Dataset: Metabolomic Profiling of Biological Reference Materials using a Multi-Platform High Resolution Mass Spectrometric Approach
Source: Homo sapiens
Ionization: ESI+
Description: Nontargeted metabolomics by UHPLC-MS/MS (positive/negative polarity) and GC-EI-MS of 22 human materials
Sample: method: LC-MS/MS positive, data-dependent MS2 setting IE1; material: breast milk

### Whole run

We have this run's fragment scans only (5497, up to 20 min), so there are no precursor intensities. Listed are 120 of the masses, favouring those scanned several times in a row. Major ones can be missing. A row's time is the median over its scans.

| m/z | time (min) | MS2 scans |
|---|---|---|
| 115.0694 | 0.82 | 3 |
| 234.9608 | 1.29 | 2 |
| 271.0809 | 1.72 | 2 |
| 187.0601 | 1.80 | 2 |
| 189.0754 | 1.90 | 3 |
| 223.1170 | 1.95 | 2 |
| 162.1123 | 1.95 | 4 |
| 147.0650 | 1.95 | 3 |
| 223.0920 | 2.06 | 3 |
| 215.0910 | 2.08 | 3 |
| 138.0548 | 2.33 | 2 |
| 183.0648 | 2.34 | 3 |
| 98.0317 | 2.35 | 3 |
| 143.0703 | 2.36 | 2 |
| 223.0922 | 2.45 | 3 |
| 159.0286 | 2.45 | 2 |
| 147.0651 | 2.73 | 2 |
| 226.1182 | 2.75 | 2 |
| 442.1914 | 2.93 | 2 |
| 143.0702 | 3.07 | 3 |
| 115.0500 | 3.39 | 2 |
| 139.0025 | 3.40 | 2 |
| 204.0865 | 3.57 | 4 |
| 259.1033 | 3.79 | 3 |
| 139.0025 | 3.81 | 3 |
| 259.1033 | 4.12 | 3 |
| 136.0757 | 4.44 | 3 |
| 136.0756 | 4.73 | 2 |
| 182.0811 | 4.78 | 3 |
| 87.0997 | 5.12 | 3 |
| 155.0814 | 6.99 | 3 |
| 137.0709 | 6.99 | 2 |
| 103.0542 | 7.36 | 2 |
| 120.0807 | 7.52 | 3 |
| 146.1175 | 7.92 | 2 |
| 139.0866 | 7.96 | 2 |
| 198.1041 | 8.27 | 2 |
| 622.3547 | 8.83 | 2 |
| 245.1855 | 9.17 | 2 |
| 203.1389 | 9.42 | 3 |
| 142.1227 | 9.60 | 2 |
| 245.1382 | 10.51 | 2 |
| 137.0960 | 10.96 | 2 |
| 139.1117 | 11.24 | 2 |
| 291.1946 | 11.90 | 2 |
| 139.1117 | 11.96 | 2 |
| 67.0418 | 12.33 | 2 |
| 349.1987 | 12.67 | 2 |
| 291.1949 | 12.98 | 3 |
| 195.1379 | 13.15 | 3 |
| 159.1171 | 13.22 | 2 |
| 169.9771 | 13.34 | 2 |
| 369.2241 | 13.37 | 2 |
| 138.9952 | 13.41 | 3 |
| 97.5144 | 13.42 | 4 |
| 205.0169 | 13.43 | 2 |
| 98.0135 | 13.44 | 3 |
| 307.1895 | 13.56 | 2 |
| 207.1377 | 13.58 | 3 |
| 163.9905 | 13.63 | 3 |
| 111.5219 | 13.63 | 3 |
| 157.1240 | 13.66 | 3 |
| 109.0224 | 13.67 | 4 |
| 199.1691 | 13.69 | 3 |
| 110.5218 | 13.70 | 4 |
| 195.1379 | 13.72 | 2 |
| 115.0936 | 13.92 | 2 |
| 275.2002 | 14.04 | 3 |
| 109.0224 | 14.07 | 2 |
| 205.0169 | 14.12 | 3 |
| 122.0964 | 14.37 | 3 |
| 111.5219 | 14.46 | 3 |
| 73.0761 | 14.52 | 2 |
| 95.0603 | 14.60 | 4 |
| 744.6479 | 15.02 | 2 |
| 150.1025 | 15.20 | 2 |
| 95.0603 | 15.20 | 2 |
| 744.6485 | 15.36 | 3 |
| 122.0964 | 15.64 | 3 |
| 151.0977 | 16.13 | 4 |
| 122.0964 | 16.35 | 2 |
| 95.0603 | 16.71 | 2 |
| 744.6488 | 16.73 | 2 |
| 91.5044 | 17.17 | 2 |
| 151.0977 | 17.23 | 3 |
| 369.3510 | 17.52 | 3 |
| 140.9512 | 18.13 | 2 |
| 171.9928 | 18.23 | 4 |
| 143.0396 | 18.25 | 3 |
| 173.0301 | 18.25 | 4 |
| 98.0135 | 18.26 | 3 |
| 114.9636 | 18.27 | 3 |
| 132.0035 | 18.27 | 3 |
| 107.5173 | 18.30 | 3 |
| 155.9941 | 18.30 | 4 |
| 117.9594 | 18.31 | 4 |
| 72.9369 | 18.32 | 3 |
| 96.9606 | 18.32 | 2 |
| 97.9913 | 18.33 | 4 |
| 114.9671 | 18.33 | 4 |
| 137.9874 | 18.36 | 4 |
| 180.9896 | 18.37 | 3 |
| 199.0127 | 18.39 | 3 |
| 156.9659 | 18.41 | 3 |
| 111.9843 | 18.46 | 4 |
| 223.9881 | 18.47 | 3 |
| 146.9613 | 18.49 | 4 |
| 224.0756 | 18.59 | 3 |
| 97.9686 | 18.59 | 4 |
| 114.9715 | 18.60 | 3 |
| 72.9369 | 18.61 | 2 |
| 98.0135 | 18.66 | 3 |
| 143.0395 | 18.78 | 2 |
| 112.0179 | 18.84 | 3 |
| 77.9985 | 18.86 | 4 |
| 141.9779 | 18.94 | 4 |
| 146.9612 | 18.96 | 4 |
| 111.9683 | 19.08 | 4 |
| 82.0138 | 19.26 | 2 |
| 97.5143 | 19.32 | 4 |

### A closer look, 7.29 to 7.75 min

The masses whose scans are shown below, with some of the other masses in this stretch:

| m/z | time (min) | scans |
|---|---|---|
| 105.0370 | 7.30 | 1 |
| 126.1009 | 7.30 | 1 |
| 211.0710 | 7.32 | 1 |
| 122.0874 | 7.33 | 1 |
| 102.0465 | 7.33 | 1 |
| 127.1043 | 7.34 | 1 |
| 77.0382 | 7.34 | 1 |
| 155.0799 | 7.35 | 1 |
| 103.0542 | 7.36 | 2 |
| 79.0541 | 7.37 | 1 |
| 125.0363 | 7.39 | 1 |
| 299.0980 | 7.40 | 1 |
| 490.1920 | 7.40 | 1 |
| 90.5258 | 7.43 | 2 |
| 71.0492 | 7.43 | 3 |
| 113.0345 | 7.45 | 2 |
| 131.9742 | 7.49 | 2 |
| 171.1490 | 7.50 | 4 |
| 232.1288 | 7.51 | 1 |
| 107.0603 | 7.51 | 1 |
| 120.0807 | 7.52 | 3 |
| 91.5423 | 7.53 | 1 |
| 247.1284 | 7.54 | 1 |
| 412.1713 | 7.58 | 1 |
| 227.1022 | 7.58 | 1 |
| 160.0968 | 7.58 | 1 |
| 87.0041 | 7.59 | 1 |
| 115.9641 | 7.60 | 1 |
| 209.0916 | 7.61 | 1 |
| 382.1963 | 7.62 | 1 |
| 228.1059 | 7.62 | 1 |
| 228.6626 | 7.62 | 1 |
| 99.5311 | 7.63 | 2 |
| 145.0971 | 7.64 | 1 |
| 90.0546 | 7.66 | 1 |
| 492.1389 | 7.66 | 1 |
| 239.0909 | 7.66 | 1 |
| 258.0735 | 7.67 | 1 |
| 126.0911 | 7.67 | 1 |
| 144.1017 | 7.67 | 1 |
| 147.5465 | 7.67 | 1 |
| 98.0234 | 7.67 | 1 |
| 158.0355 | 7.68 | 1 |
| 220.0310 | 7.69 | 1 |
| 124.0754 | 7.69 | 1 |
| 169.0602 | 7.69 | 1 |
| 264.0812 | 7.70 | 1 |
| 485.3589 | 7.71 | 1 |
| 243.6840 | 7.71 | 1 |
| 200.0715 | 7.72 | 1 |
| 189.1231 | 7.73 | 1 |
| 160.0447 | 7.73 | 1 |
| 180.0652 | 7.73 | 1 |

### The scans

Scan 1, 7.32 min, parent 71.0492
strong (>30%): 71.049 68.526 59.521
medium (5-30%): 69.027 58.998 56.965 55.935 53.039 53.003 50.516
Composition C4H7O+; not identified further. This ion alone may not settle the call.

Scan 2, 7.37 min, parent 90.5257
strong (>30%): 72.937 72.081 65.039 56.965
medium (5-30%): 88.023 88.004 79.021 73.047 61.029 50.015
Unknown.

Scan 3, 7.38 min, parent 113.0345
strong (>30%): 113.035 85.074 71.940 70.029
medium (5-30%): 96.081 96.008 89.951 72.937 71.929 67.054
Ion C4H5N2O2+, likely [M+H]+ of C4H4N2O2; structure open.

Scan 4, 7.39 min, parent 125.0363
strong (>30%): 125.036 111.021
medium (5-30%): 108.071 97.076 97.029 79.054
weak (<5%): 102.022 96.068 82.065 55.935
[M+H]+ of C3H9O3P; best candidate, uncertain: Dimethyl methylphosphonate, COP(C)(=O)OC. Estimated probability 0.55.
Chance of each structure for C3H9O3P [M+H]+:
- 0.55 Dimethyl methylphosphonate, COP(C)(=O)OC
- 0.45 none of these
Peak assignments:
- 125.036: C3H10O3P+ precursor
- 111.021: C2H8O3P+

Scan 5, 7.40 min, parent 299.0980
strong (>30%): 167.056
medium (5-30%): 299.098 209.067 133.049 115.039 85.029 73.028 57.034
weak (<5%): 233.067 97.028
Ion formula probably C11H15N4O6+. Estimated probability 0.63.
Chance of each structure:
- 0.11 7-Methylxanthosine, C[n+]1cn(C2OC(CO)C(O)C2O)c2[nH]c(=O)[nH]c(=O)c21 as [M]+
- 0.04 Cn1c(=O)[nH]c(=O)c2ncn(C3OC(CO)C(O)C3O)c21 as [M+H]+
- 0.03 COc1nc(=O)[nH]c2c1ncn2C1OC(CO)C(O)C1O as [M+H]+
- 0.82 none of these
Peak assignments:
- 299.098: C11H15N4O6+ precursor
- 233.067: C10H9N4O3+
- 209.067: C8H9N4O3+
- 167.056: C6H7N4O2+
- 133.049: C5H9O4+
- 115.039: C5H7O3+
- 97.028: C5H5O2+
- 85.029: C4H5O2+
- 73.028: C3H5O2+
- 57.034: C3H5O+

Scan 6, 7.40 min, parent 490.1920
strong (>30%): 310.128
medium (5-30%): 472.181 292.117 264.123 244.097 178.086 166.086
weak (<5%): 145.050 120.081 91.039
Composition C21H32NO12+; not identified further. Estimated probability 1.00.
Peak assignments:
- 472.181: C21H30NO11+
- 310.128: C15H20NO6+
- 292.117: C15H18NO5+
- 264.123: C14H18NO4+
- 244.097: C14H14NO3+
- 178.086: C10H12NO2+
- 166.086: C9H12NO2+
- 120.081: C8H10N+

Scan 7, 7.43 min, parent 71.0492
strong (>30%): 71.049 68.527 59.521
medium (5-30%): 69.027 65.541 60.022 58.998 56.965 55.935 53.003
Composition C4H7O+; not identified further. This ion alone may not settle the call.

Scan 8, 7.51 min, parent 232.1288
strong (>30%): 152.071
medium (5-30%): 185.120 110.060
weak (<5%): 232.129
Ion formula probably C9H18N3O4+. This ion alone may not settle the call. Estimated probability 0.63.
Peak assignments:
- 232.129: C9H18N3O4+ precursor
- 152.071: C8H10NO2+
- 110.060: C6H8NO+

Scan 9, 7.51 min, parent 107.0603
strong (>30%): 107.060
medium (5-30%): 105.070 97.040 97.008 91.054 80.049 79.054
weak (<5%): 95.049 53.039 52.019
Ion formula probably C6H7N2+.

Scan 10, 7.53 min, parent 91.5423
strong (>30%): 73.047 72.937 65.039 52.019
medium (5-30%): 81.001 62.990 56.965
Not annotated.

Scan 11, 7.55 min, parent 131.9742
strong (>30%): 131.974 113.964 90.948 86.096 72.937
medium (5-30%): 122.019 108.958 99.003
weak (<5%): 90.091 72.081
Probably not a sample metabolite as such: iron adduct ion, FeC2H6NO2+. Estimated probability 0.97.

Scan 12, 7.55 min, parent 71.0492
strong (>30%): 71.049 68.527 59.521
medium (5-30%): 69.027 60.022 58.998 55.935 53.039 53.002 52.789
Composition C4H7O+; not identified further. Possibly formed in the source.

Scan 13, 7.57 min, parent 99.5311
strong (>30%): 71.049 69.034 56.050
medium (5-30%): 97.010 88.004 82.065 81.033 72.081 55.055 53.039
Unassigned.

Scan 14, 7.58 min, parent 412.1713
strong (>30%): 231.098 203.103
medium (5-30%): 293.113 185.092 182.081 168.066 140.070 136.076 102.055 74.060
Tentatively Thr-Glu-Tyr, CC(O)C(N)C(=O)NC(CCC(=O)O)C(=O)NC(Cc1ccc(O)cc1)C(=O)O or a related isomer (C18H25N3O8, [M+H]+). Estimated probability 0.52.
Chance of each structure for C18H25N3O8 [M+H]+:
- 0.25 Thr-Glu-Tyr, CC(O)C(N)C(=O)NC(CCC(=O)O)C(=O)NC(Cc1ccc(O)cc1)C(=O)O
- 0.75 none of these
Peak assignments:
- 293.113: C14H17N2O5+
- 231.098: C9H15N2O5+
- 203.103: C8H15N2O4+
- 185.092: C8H13N2O3+
- 182.081: C9H12NO3+
- 168.066: C8H10NO3+
- 140.070: C7H10NO2+
- 136.076: C8H10NO+
- 102.055: C4H8NO2+
- 74.060: C3H8NO+

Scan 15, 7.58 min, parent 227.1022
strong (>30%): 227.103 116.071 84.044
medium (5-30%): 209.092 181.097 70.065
Putatively PyroGlu-Pro (C10H14N2O4, [M+H]+): O=C1CCC(C(=O)N2CCCC2C(=O)O)N1.
Peak assignments:
- 227.103: C10H15N2O4+ precursor
- 209.092: C10H13N2O3+
- 181.097: C9H13N2O2+
- 116.071: C5H10NO2+
- 84.044: C4H6NO+ from *C1CCC(=O)N1
- 70.065: C4H8N+ pyrrolinium (proline/pyrrolidine immonium)

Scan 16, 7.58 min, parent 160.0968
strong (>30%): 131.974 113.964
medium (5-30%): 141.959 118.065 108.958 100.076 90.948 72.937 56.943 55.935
Composition C7H14NO3+; not identified further. This scan alone may not settle the call. Some main peaks are unassigned, so the spectrum may be mixed.

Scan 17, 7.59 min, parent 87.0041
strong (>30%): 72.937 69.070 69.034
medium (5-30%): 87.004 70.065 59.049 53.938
Unassigned.

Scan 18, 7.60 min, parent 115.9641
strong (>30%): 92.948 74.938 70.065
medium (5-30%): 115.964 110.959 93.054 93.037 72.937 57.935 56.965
Probably not a sample metabolite as such: nickel adduct ion, NiC2H4NO+. This scan alone may not settle the call. Estimated probability 0.81.

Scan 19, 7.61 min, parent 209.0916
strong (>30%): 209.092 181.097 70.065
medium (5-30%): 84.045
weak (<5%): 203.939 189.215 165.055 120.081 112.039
Elutes with scan 15, and the two masses fit one molecule, C10H14N2O4, as [M+H]+ there and [M+H-H2O]+ here. That would make the ion C10H13N2O3+.
Chance of each structure:
- 0.21 1,7-diazatricyclo[7.3.0.03,7]dodecane-2,6,8-trione, O=C1C2CCC(=O)N2C(=O)C2CCCN12 as [M+H]+
- 0.10 Cyclo(Pro-Glu), O=C(O)CCC1NC(=O)C2CCCN2C1=O as [M+H-H2O]+
- 0.06 PyroGlu-Pro, O=C1CCC(C(=O)N2CCCC2C(=O)O)N1 as [M+H-H2O]+
- 0.63 none of these
Peak assignments:
- 209.092: C10H13N2O3+ precursor
- 181.097: C9H13N2O2+
- 165.055: C9H9O3+
- 120.081: C8H10N+
- 112.039: C5H6NO2+
- 84.045: C4H6NO+
- 70.065: C4H8N+

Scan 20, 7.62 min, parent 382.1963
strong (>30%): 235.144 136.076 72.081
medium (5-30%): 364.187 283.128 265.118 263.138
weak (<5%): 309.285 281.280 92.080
Ion C18H28N3O6+, likely [M+H]+ of C18H27N3O6; structure open. Estimated probability 0.97.
Peak assignments:
- 364.187: C18H26N3O5+
- 283.128: C13H19N2O5+
- 265.118: C13H17N2O4+
- 263.138: C14H19N2O3+
- 235.144: C13H19N2O2+
- 136.076: C8H10NO+
- 72.081: C4H10N+

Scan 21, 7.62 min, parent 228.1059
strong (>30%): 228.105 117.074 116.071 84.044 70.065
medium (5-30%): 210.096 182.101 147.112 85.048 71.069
Tentatively PyroGlu-Pro, O=C1CCC(C(=O)N2CCCC2C(=O)O)N1 or a related isomer (C10H14N2O4, [M+H]+). The selected precursor is its M+1 isotope peak. Estimated probability 0.54.

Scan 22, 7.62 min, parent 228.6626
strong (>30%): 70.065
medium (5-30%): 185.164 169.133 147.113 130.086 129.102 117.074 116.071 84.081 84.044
No confident match or formula.

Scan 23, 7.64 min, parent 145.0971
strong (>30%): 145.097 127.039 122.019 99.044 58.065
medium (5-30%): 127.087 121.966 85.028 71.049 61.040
Composition C6H13N2O2+; not identified further. Estimated probability 1.00.
Peak assignments:
- 145.097: C6H13N2O2+ precursor
- 127.087: C6H11N2O+
- 99.044: C5H7O2+
- 85.028: C4H5O2+
- 71.049: C4H7O+
- 58.065: C3H8N+

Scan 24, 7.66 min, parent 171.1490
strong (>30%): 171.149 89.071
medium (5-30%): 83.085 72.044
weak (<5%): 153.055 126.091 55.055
Ion C9H19N2O+, likely [M+H]+ of C9H18N2O; structure open. Estimated probability 0.89.
Chance of each structure for C9H18N2O [M+H]+:
- 0.27 3-Cyclohexyl-1,1-dimethylurea, CN(C)C(=O)NC1CCCCC1
- 0.73 none of these
Peak assignments:
- 171.149: C9H19N2O+ precursor
- 89.071: C3H9N2O+
- 83.085: C6H11+
- 72.044: C3H6NO+
- 55.055: C4H7+

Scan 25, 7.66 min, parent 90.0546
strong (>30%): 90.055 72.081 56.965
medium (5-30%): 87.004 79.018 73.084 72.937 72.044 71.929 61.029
Ion C3H8NO2+, likely [M+H]+ of C3H7NO2; structure open. Some main peaks are unassigned, so the spectrum may be mixed.

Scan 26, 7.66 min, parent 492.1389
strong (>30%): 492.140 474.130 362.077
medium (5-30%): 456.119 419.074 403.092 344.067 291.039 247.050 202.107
Neutral losses: 2 H2O to 456.119. Candidate ion formulas, none certain: C25H22N3O8+ 0.33.

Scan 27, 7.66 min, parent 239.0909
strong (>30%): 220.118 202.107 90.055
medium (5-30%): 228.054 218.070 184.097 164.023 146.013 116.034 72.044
Ion formula probably C12H15O5+. This ion alone may not settle the call. Some main peaks are unassigned, so the spectrum may be mixed.

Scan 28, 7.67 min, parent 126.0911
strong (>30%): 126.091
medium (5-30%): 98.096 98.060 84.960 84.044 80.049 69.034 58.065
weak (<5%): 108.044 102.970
Composition C7H12NO+; not identified further. Estimated probability 1.00.
Peak assignments:
- 126.091: C7H12NO+ precursor
- 98.096: C6H12N+
- 98.060: C5H8NO+
- 84.044: C4H6NO+
- 80.049: C5H6N+
- 69.034: C4H5O+
- 58.065: C3H8N+

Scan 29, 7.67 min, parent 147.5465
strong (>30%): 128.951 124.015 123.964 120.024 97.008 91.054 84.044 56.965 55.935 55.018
No confident match or formula.

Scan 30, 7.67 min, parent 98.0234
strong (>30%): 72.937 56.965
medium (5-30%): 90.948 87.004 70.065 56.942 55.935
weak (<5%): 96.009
Ion formula probably C4H4NO2+. Possibly formed in the source. Some main peaks are unassigned, so the spectrum may be mixed.

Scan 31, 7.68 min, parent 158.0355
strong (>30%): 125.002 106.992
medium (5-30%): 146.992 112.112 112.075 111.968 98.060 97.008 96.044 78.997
Small ions: 98.060 C5H8NO+, 96.044 C5H6NO+.

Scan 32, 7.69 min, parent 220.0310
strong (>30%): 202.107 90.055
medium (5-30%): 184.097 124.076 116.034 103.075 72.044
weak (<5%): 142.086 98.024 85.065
Small ions: 116.034 C4H6NO3+, 72.044 C3H6NO+.

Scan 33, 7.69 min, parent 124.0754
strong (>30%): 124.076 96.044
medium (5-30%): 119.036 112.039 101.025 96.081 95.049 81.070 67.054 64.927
Ion C7H10NO+, likely [M+H]+ of C7H9NO; structure open. Estimated probability 0.91.
Chance of each structure for C7H9NO [M+H]+:
- 0.36 1-Ethyl-1H-pyrrole-2-carbaldehyde, CCn1cccc1C=O
- 0.04 2,3,4,5-tetrahydropyrano[2,3-c]pyrrole, C1=NCC2=C1OCCC2
- 0.60 none of these
Peak assignments:
- 124.076: C7H10NO+ precursor
- 96.081: C6H10N+
- 96.044: C5H6NO+
- 95.049: C6H7O+
- 81.070: C6H9+
- 67.054: C5H7+

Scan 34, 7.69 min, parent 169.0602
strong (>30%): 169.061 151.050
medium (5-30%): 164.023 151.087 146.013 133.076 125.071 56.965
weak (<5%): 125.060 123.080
Ion C7H9N2O3+, likely [M+H]+ of C7H8N2O3; structure open.

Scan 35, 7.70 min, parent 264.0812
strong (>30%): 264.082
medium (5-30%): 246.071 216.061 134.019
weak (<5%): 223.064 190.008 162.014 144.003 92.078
Neutral losses: H2O to 246.071. Candidate ion formulas, none certain: C10H19NO3PS+ 0.16.

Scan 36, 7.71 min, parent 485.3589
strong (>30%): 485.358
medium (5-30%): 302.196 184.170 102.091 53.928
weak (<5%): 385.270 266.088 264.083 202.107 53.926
Ion C26H49N2O6+, likely [M+H]+ of C26H48N2O6; structure open. Estimated probability 0.96.
Chance of each structure for C26H48N2O6 [M+H]+:
- 0.49 CC1(C)CC(OC(=O)CCC(=O)OC2CC(C)(C)N(CCO)C(C)(C)C2)CC(C)(C)N1CCO
- 0.05 CCON1C(C)(C)CC(OC(=O)CCC(=O)OC2CC(C)(C)N(OCC)C(C)(C)C2)CC1(C)C
- 0.46 none of these
Peak assignments:
- 485.358: C26H49N2O6+ precursor
- 385.270: C20H37N2O5+
- 302.196: C15H28NO5+
- 202.107: C9H16NO4+
- 184.170: C11H22NO+
- 102.091: C5H12NO+

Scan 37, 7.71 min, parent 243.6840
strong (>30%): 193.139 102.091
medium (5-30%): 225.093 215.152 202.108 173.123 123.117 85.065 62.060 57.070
Unknown.

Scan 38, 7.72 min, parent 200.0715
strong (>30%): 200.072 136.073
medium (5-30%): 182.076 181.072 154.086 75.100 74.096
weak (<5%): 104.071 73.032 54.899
Ion C7H15NNaO2S+, likely [M+Na]+ of C7H15NO2S; structure open. This ion alone may not settle the call. Estimated probability 0.91.
Peak assignments:
- 200.072: C7H15NNaO2S+ precursor
- 136.073: C6H11NNaO+
- 104.071: C4H10NO2+
- 74.096: C4H12N+

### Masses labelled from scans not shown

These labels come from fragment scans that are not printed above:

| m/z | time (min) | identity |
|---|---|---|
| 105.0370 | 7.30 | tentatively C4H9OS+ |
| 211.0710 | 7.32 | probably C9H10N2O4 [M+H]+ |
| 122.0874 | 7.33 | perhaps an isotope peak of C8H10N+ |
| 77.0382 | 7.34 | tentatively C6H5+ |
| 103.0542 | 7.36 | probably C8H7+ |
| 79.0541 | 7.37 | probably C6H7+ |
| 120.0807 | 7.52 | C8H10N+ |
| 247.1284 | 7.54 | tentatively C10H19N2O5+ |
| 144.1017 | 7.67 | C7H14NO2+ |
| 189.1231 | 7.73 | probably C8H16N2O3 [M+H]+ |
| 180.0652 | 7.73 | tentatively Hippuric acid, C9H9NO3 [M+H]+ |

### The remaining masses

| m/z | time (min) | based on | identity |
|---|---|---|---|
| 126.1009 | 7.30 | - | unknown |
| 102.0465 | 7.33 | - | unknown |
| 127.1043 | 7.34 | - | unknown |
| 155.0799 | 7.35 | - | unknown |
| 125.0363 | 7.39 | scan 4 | tentatively Dimethyl methylphosphonate, C3H9O3P [M+H]+, usually a lab contaminant |
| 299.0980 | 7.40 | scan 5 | tentatively C11H15N4O6+ |
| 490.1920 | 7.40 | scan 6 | C21H32NO12+ |
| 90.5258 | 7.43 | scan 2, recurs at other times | unknown (perhaps background, or a peak's tail) |
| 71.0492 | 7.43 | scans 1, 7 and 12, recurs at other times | probably C4H7O+ (perhaps background, or a peak's tail) |
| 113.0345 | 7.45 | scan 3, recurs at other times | probably C4H4N2O2 [M+H]+ (perhaps background, or a peak's tail) |
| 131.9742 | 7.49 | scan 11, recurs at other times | probably an iron adduct ion (perhaps background, or a peak's tail) |
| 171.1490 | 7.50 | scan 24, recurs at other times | probably C9H18N2O [M+H]+ (perhaps background, or a peak's tail) |
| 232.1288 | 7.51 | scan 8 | tentatively C9H18N3O4+ |
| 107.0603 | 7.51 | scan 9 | tentatively C6H7N2+ |
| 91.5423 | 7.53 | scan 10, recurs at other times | unknown (perhaps background, or a peak's tail) |
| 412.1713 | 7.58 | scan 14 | tentatively Thr-Glu-Tyr or an isomer, C18H25N3O8 [M+H]+ |
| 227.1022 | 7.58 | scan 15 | putatively PyroGlu-Pro, C10H14N2O4 [M+H]+ |
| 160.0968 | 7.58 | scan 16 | probably C7H14NO3+ (the spectrum may be mixed) |
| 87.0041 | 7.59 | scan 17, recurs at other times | unknown (perhaps background, or a peak's tail) |
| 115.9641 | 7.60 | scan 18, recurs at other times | probably a nickel adduct ion (perhaps background, or a peak's tail) |
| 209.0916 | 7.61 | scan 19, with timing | probably [M+H-H2O]+ of the molecule that gives 227.1022 (putatively PyroGlu-Pro) |
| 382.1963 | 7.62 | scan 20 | probably C18H27N3O6 [M+H]+ |
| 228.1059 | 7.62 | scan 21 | perhaps an isotope peak of C10H15N2O4+ |
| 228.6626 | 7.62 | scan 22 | unknown |
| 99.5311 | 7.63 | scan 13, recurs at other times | unknown (perhaps background, or a peak's tail) |
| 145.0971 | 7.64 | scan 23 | C6H13N2O2+ |
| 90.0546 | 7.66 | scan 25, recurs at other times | probably C3H7NO2 [M+H]+ (the spectrum may be mixed) (perhaps background, or a peak's tail) |
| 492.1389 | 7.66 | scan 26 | unknown |
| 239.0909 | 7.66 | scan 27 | tentatively C12H15O5+ (the spectrum may be mixed) |
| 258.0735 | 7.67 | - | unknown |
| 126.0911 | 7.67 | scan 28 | C7H12NO+ |
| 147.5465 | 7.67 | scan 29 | unknown |
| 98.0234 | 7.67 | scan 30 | tentatively C4H4NO2+ (the spectrum may be mixed) |
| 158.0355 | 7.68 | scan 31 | unknown |
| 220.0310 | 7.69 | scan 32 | unknown |
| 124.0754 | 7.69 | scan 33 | probably C7H9NO [M+H]+ |
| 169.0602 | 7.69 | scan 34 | probably C7H8N2O3 [M+H]+ |
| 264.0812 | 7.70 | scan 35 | unknown |
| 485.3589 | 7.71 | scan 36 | probably C26H48N2O6 [M+H]+ |
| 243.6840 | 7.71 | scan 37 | unknown |
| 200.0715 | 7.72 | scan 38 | probably C7H15NO2S [M+Na]+ |
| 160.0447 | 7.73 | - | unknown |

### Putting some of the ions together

- At 7.58 min, 2 masses probably come from one molecule, putatively PyroGlu-Pro (C10H14N2O4): 227.1022 [M+H]+ and 209.0916 [M+H-H2O]+.